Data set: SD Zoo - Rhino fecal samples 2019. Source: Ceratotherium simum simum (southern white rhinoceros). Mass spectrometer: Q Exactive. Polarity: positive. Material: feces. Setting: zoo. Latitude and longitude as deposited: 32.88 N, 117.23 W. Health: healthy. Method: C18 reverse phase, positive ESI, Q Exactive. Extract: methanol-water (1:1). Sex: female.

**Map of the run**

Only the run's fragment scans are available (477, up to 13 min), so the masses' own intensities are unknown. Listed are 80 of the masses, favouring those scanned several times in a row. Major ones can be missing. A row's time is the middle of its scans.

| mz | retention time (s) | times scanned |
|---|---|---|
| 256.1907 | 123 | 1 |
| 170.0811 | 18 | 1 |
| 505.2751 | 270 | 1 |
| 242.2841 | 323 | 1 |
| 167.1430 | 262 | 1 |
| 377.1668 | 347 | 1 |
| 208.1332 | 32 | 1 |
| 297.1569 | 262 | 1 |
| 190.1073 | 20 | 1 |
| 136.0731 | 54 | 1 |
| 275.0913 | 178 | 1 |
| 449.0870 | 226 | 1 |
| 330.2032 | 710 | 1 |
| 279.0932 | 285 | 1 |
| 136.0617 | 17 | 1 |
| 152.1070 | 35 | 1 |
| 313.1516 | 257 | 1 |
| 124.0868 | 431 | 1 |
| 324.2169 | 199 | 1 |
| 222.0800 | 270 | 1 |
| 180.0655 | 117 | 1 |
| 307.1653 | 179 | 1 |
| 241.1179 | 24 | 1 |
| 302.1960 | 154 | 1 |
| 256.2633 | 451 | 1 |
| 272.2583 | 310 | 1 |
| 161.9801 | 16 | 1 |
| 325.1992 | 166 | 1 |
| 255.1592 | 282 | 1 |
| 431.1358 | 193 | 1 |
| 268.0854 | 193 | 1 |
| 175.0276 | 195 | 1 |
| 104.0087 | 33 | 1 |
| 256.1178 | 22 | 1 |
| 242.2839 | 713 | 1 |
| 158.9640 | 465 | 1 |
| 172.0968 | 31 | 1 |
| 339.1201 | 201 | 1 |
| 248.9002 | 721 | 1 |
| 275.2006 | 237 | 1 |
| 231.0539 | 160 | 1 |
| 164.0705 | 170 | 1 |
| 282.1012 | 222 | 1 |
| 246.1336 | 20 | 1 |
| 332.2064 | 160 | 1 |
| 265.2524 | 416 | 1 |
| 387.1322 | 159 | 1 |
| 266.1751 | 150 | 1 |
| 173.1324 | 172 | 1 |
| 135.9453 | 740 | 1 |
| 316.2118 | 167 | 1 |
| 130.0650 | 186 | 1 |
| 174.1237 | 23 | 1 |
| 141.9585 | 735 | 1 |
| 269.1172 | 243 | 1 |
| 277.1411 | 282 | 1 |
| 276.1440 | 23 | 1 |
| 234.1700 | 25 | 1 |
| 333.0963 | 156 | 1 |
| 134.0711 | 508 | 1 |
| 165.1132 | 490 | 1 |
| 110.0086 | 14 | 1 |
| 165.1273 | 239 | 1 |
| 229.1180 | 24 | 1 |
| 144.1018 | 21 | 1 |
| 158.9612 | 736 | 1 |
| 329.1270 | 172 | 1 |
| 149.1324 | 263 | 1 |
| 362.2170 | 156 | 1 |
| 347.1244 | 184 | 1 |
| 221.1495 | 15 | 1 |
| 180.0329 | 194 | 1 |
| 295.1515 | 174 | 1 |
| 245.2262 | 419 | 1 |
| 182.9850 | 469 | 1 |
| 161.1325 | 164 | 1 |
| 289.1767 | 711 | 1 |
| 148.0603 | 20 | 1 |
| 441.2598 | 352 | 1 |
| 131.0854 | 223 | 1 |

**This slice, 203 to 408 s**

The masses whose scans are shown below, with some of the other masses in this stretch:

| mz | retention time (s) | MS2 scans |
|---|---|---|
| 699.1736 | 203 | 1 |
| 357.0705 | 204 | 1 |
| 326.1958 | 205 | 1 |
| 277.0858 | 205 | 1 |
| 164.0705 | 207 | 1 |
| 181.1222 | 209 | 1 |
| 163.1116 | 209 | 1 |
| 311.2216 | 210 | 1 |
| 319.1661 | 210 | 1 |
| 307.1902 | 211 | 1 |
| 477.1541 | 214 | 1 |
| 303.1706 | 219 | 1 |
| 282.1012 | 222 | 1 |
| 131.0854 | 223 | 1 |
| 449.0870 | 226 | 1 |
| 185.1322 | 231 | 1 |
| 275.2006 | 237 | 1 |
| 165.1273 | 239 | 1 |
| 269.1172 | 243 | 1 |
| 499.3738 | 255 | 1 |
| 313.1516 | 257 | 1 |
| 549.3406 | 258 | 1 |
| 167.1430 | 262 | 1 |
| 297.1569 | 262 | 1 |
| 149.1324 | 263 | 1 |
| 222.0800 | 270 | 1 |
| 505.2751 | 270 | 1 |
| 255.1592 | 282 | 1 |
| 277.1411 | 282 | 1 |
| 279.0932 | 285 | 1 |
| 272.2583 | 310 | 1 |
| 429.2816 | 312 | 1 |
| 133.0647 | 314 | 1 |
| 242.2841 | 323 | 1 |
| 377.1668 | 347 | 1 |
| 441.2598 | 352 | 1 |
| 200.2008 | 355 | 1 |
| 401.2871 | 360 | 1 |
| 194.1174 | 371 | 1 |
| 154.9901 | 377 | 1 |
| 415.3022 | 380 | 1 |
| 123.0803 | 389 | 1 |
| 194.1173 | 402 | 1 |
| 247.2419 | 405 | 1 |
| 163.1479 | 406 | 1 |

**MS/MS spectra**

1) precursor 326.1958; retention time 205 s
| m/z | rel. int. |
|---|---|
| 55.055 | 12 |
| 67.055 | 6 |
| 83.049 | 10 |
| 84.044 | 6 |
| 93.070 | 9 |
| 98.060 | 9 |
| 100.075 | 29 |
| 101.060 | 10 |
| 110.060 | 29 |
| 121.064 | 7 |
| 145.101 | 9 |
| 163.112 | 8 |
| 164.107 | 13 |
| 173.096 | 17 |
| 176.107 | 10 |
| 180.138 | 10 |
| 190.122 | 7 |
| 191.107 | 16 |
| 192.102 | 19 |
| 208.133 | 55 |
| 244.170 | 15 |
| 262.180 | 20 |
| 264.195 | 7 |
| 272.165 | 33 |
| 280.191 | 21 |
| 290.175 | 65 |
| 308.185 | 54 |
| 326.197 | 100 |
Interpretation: Ion formula C17H28NO5+; adduct and structure open. Estimated probability 0.99.
Annotated peaks: 55.055 = C4H7+ | 67.055 = C5H7+ | 83.049 = C5H7O+ | 84.044 = C4H6NO+ | 93.070 = C7H9+ | 98.060 = C5H8NO+ | 100.075 = C5H10NO+ | 101.060 = C5H9O2+ | 110.060 = C6H8NO+ | 121.064 = C8H9O+ | 145.101 = C11H13+ | 163.112 = C11H15O+ | 164.107 = C10H14NO+ | 173.096 = C12H13O+ | 176.107 = C11H14NO+ | 180.138 = C11H18NO+ | 190.122 = C12H16NO+ | 191.107 = C12H15O2+ | 192.102 = C11H14NO2+ | 208.133 = C12H18NO2+ | 244.170 = C16H22NO+ | 262.180 = C16H24NO2+ (loss of CH2O2 + H2O) | 264.195 = C16H26NO2+ (loss of CH2O3) | 272.165 = C17H22NO2+ (loss of 3 H2O) | 280.191 = C16H26NO3+ (loss of CH2O2) | 290.175 = C17H24NO3+ (loss of 2 H2O) | 308.185 = C17H26NO4+ (loss of H2O) | 326.197 = C17H28NO5+ precursor

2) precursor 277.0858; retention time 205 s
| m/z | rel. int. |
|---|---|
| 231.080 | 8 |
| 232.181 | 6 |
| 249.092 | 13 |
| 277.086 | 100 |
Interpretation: Ion formula C18H13O3+; adduct and structure open. Estimated probability 1.00.
Structure candidates for C18H12O3 [M+H]+, most likely first: Tanshinone I, Cc1coc2c1C(=O)C(=O)c1c-2ccc2c(C)cccc12: 0.26 | Isotanshinone II, Cc1coc2c1C(=O)C(=O)c1ccc3c(C)cccc3c1-2: 0.04 | not listed: 0.70
Annotated peaks: 231.080 = C17H11O+ (loss of CH2O2) | 249.092 = C17H13O2+ (loss of CO) | 277.086 = C18H13O3+ precursor

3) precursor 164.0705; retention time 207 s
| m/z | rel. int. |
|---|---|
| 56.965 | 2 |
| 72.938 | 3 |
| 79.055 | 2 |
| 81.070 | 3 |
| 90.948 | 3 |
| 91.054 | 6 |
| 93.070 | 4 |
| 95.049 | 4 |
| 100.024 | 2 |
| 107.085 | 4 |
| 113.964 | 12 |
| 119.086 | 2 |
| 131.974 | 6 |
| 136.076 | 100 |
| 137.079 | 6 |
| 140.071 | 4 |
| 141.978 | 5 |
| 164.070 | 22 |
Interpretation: Ion formula C9H10NO2+; adduct and structure open. Estimated probability 0.98.
Structure candidates for C9H11NO3 [M+H-H2O]+, most likely first: Tyrosine, NC(Cc1ccc(O)cc1)C(=O)O: 0.15 | 2-(2-imino-6-oxocyclohexylidene)propanoic acid, CC(C(=O)O)=C1C(=N)CCCC1=O: 0.05 | CC(=O)c1c(CO)cnc(C)c1O: 0.04 | 3-Hydroxyphenylalanine, NC(Cc1cccc(O)c1)C(=O)O: 0.03 | not listed: 0.73
Annotated peaks: 91.054 = C7H7+ (loss of C2H3NO2) | 93.070 = C7H9+ (loss of C2HNO2) | 95.049 = C6H7O+ (loss of C3H3NO) | 136.076 = C8H10NO+ (loss of CO) | 164.070 = C9H10NO2+ precursor

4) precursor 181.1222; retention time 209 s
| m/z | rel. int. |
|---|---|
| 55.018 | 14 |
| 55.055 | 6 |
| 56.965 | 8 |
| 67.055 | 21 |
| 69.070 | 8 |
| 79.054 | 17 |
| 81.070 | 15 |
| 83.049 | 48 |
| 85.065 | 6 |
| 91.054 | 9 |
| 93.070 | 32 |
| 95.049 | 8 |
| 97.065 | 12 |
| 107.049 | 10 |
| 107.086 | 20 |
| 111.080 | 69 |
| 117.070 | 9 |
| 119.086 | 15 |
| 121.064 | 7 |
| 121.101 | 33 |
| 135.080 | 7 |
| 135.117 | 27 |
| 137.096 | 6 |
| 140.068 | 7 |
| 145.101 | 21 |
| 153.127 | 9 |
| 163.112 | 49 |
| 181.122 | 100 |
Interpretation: Ion formula C11H17O2+; adduct and structure open. Estimated probability 1.00.
Annotated peaks: 55.018 = C3H3O+ | 55.055 = C4H7+ | 67.055 = C5H7+ | 69.070 = C5H9+ | 79.054 = C6H7+ | 81.070 = C6H9+ | 83.049 = C5H7O+ (loss of C6H10O) | 85.065 = C5H9O+ (loss of C6H8O) | 91.054 = C7H7+ (loss of C4H10O2) | 93.070 = C7H9+ (loss of C4H8O2) | 95.049 = C6H7O+ (loss of C5H10O) | 97.065 = C6H9O+ (loss of C5H8O) | 107.049 = C7H7O+ (loss of C4H10O) | 107.086 = C8H11+ (loss of C3H6O2) | 111.080 = C7H11O+ (loss of C4H6O) | 117.070 = C9H9+ | 119.086 = C9H11+ (loss of C2H6O2) | 121.064 = C8H9O+ (loss of C3H8O) | 121.101 = C9H13+ (loss of C2H4O2) | 135.080 = C9H11O+ (loss of C2H6O) | 135.117 = C10H15+ (loss of CH2O2) | 137.096 = C9H13O+ (loss of C2H4O) | 145.101 = C11H13+ (loss of 2 H2O) | 153.127 = C10H17O+ (loss of CO) | 163.112 = C11H15O+ (loss of H2O) | 181.122 = C11H17O2+ precursor

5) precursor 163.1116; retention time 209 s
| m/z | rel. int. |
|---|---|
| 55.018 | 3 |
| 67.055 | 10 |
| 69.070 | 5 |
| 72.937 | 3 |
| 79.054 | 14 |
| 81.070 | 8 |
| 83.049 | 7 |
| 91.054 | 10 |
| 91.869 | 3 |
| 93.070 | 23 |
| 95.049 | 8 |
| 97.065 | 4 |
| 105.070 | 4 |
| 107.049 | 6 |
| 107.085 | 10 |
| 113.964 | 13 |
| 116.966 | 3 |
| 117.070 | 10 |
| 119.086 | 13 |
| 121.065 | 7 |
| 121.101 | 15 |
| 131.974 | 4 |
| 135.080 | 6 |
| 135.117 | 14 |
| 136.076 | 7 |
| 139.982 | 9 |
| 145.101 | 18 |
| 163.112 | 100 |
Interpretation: Ion formula C11H15O+; adduct and structure open. Estimated probability 1.00.
Annotated peaks: 55.018 = C3H3O+ | 67.055 = C5H7+ (loss of C6H8O) | 69.070 = C5H9+ (loss of C6H6O) | 79.054 = C6H7+ (loss of C5H8O) | 81.070 = C6H9+ (loss of C5H6O) | 83.049 = C5H7O+ (loss of C6H8) | 91.054 = C7H7+ (loss of C4H8O) | 93.070 = C7H9+ (loss of C4H6O) | 95.049 = C6H7O+ (loss of C5H8) | 97.065 = C6H9O+ (loss of C5H6) | 105.070 = C8H9+ (loss of C3H6O) | 107.049 = C7H7O+ (loss of C4H8) | 107.085 = C8H11+ (loss of C3H4O) | 117.070 = C9H9+ (loss of C2H6O) | 119.086 = C9H11+ (loss of C2H4O) | 121.065 = C8H9O+ (loss of C3H6) | 121.101 = C9H13+ (loss of C2H2O) | 135.080 = C9H11O+ (loss of C2H4) | 135.117 = C10H15+ (loss of CO) | 145.101 = C11H13+ (loss of H2O) | 163.112 = C11H15O+ precursor

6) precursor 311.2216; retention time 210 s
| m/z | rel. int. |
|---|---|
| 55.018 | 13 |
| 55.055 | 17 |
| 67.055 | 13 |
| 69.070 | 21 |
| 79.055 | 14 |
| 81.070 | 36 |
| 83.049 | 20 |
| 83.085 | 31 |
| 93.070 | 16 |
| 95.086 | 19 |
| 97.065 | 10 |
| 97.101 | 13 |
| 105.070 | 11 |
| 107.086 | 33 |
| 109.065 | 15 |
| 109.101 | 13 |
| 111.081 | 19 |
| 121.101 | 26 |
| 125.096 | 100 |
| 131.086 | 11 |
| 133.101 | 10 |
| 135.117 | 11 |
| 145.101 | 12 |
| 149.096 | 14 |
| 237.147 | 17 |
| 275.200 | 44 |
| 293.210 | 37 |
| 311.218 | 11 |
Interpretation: Ion formula C18H31O4+; adduct and structure open. Estimated probability 1.00.
Annotated peaks: 55.018 = C3H3O+ | 55.055 = C4H7+ | 67.055 = C5H7+ | 69.070 = C5H9+ | 79.055 = C6H7+ | 81.070 = C6H9+ | 83.049 = C5H7O+ | 83.085 = C6H11+ | 93.070 = C7H9+ | 95.086 = C7H11+ | 97.065 = C6H9O+ | 97.101 = C7H13+ | 105.070 = C8H9+ | 107.086 = C8H11+ | 109.065 = C7H9O+ | 109.101 = C8H13+ | 111.081 = C7H11O+ | 121.101 = C9H13+ | 125.096 = C8H13O+ | 131.086 = C10H11+ | 133.101 = C10H13+ | 135.117 = C10H15+ | 145.101 = C11H13+ | 149.096 = C10H13O+ | 275.200 = C18H27O2+ (loss of 2 H2O) | 293.210 = C18H29O3+ (loss of H2O)

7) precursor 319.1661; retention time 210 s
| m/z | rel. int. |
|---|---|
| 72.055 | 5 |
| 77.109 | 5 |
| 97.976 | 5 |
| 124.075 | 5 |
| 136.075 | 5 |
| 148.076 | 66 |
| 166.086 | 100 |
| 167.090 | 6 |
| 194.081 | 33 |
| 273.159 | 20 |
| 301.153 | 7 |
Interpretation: C17H23N2O4+; most likely C17H22N2O4 as [M+H]+. No structure assigned. Estimated probability 0.95.
Annotated peaks: 124.075 = C7H10NO+ | 148.076 = C9H10NO+ | 166.086 = C9H12NO2+ | 194.081 = C10H12NO3+ | 273.159 = C16H21N2O2+ (loss of CH2O2)

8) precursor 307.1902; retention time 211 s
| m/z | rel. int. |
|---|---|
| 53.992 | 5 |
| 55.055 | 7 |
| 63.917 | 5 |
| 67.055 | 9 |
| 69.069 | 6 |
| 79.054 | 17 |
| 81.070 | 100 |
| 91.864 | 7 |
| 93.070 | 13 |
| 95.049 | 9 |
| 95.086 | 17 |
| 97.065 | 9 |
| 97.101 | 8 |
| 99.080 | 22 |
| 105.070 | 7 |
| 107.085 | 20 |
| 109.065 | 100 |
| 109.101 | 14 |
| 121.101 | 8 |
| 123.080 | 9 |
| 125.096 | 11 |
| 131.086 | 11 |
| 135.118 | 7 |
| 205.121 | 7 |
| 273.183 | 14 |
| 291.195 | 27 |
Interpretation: Ion formula C18H27O4+; adduct and structure open. Estimated probability 1.00.
Annotated peaks: 55.055 = C4H7+ | 67.055 = C5H7+ | 69.069 = C5H9+ | 79.054 = C6H7+ | 81.070 = C6H9+ | 93.070 = C7H9+ | 95.049 = C6H7O+ | 95.086 = C7H11+ | 97.065 = C6H9O+ | 97.101 = C7H13+ | 99.080 = C6H11O+ | 105.070 = C8H9+ | 107.085 = C8H11+ | 109.065 = C7H9O+ | 109.101 = C8H13+ | 121.101 = C9H13+ | 123.080 = C8H11O+ | 125.096 = C8H13O+ | 131.086 = C10H11+ | 135.118 = C10H15+ | 205.121 = C13H17O2+

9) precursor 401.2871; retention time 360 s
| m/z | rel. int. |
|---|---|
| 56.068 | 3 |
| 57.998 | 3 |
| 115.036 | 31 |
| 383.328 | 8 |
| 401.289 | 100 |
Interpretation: C20H42NaO6+; most likely C20H42O6 as [M+Na]+. No structure assigned. A better scan would help confirm this. Estimated probability 0.80.
Annotated peaks: 115.036 = C3H8NaO3+ | 401.289 = C20H42NaO6+ precursor

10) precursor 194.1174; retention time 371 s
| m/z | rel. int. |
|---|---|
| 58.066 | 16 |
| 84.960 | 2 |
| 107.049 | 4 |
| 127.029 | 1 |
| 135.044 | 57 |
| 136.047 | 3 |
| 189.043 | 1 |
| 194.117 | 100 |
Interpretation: Tentatively (4-carboxyphenyl)methyl-trimethylazanium, C[N+](C)(C)Cc1ccc(C(=O)O)cc1 (C11H16NO2, [M]+). Estimated probability 0.57.
Structure candidates for C11H16NO2 [M]+, most likely first: (4-carboxyphenyl)methyl-trimethylazanium, C[N+](C)(C)Cc1ccc(C(=O)O)cc1: 0.57 | (3-carboxyphenyl)methyl-trimethylazanium, C[N+](C)(C)Cc1cccc(C(=O)O)c1: 0.06 | not listed: 0.37
Annotated peaks: 58.066 = C3H8N+ | 107.049 = C7H7O+ (loss of C4H9NO) | 135.044 = C8H7O2+ (loss of C3H9N) | 194.117 = C11H16NO2+ precursor

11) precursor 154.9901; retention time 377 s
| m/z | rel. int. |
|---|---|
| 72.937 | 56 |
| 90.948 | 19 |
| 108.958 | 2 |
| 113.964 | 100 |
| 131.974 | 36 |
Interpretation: Reads as inorganic or metal-containing ion. Estimated probability 0.80.

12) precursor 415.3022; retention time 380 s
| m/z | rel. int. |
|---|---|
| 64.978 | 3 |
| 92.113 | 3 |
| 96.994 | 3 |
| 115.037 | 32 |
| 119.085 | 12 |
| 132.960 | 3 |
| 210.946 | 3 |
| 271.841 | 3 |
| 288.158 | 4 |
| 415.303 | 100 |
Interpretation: Small ions: 119.085 C9H11+. Formula: undetermined. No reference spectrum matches.

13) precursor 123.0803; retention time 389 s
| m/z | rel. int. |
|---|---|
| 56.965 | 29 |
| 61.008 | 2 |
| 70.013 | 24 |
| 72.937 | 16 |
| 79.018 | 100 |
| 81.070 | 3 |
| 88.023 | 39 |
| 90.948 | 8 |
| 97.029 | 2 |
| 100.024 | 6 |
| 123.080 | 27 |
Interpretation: C8H11O+; most likely C8H10O as [M+H]+. No structure assigned.

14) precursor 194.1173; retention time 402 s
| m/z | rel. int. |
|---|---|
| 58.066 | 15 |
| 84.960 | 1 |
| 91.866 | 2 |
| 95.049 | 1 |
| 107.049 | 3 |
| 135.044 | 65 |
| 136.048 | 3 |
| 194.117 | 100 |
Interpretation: Tentatively (4-carboxyphenyl)methyl-trimethylazanium, C[N+](C)(C)Cc1ccc(C(=O)O)cc1 (C11H16NO2, [M]+). Estimated probability 0.57.
Structure candidates for C11H16NO2 [M]+, most likely first: (4-carboxyphenyl)methyl-trimethylazanium, C[N+](C)(C)Cc1ccc(C(=O)O)cc1: 0.57 | (3-carboxyphenyl)methyl-trimethylazanium, C[N+](C)(C)Cc1cccc(C(=O)O)c1: 0.06 | not listed: 0.37
Annotated peaks: 58.066 = C3H8N+ | 107.049 = C7H7O+ (loss of C4H9NO) | 135.044 = C8H7O2+ (loss of C3H9N) | 194.117 = C11H16NO2+ precursor

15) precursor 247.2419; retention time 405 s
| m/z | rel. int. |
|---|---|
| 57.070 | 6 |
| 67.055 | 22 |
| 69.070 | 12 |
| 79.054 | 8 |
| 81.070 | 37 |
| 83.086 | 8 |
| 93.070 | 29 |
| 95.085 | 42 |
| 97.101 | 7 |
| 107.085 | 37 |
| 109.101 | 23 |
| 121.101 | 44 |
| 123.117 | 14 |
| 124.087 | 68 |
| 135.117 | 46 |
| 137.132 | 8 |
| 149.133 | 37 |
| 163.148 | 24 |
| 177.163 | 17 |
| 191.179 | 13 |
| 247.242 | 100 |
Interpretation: Ion formula C18H31+; adduct and structure open. Estimated probability 1.00.
Annotated peaks: 57.070 = C4H9+ | 67.055 = C5H7+ | 69.070 = C5H9+ | 79.054 = C6H7+ | 81.070 = C6H9+ | 83.086 = C6H11+ | 93.070 = C7H9+ | 95.085 = C7H11+ | 97.101 = C7H13+ | 107.085 = C8H11+ | 109.101 = C8H13+ | 121.101 = C9H13+ | 123.117 = C9H15+ | 135.117 = C10H15+ | 137.132 = C10H17+ | 149.133 = C11H17+ (loss of C7H14) | 163.148 = C12H19+ (loss of C6H12) | 177.163 = C13H21+ (loss of C5H10) | 191.179 = C14H23+ (loss of C4H8) | 247.242 = C18H31+ precursor

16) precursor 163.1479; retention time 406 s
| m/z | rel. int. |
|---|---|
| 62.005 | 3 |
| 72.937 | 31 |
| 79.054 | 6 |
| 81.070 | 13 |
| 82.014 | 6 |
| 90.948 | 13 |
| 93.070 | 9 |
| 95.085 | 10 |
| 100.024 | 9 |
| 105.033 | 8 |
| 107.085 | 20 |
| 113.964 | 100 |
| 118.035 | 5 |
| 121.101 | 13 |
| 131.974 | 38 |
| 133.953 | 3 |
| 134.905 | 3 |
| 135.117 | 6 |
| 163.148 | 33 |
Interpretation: Ion formula C12H19+; adduct and structure open. A better scan would help confirm this. Some main peaks are unassigned, so the spectrum may be mixed.

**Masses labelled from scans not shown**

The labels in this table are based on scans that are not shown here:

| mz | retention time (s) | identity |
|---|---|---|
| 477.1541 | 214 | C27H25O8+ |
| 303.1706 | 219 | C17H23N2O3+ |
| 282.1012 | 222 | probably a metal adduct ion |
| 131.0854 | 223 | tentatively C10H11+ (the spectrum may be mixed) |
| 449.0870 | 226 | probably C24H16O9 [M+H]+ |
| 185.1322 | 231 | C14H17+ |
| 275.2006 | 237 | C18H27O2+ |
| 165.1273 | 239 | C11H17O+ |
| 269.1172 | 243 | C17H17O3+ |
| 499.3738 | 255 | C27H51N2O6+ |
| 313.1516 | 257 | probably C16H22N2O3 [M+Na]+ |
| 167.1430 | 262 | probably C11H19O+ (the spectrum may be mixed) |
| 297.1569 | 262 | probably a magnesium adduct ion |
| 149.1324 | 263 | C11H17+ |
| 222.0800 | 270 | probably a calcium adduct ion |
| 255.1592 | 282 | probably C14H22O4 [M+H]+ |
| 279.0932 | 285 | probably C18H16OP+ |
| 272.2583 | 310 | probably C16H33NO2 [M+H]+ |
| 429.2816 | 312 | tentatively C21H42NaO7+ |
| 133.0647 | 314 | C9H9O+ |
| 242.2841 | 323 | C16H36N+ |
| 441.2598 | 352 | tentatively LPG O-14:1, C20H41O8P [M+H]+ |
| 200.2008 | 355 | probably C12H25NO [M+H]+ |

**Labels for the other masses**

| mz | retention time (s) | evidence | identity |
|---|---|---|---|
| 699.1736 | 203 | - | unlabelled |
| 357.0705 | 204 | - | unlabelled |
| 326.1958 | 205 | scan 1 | C17H28NO5+ |
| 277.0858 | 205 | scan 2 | C18H13O3+ |
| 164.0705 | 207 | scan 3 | C9H10NO2+ |
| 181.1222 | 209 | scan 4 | C11H17O2+ |
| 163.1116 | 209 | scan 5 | C11H15O+ |
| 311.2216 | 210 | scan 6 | C18H31O4+ |
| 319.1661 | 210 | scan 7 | probably C17H22N2O4 [M+H]+ |
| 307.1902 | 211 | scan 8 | C18H27O4+ |
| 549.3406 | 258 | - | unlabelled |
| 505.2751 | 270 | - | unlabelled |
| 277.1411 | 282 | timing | probably [M+Na]+ of the molecule that gives 255.1592 (C14H22O4) |
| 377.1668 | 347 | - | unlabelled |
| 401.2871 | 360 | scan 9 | probably C20H42O6 [M+Na]+ |
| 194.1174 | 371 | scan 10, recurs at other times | tentatively (4-carboxyphenyl)methyl-trimethylazanium, C11H16NO2 [M]+, usually a lab contaminant (perhaps background, or a peak's tail) |
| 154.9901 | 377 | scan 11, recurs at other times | probably an inorganic or metal-containing ion (perhaps background, or a peak's tail) |
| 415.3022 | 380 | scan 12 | unlabelled |
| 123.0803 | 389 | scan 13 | probably C8H10O [M+H]+ |
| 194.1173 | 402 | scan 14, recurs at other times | tentatively (4-carboxyphenyl)methyl-trimethylazanium, C11H16NO2 [M]+, usually a lab contaminant (perhaps background, or a peak's tail) |
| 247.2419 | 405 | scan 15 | C18H31+ |
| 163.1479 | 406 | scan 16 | probably C12H19+ (the spectrum may be mixed) |

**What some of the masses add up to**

- At 282 s, 2 masses probably come from one molecule, C14H22O4: 255.1592 [M+H]+ and 277.1411 [M+Na]+.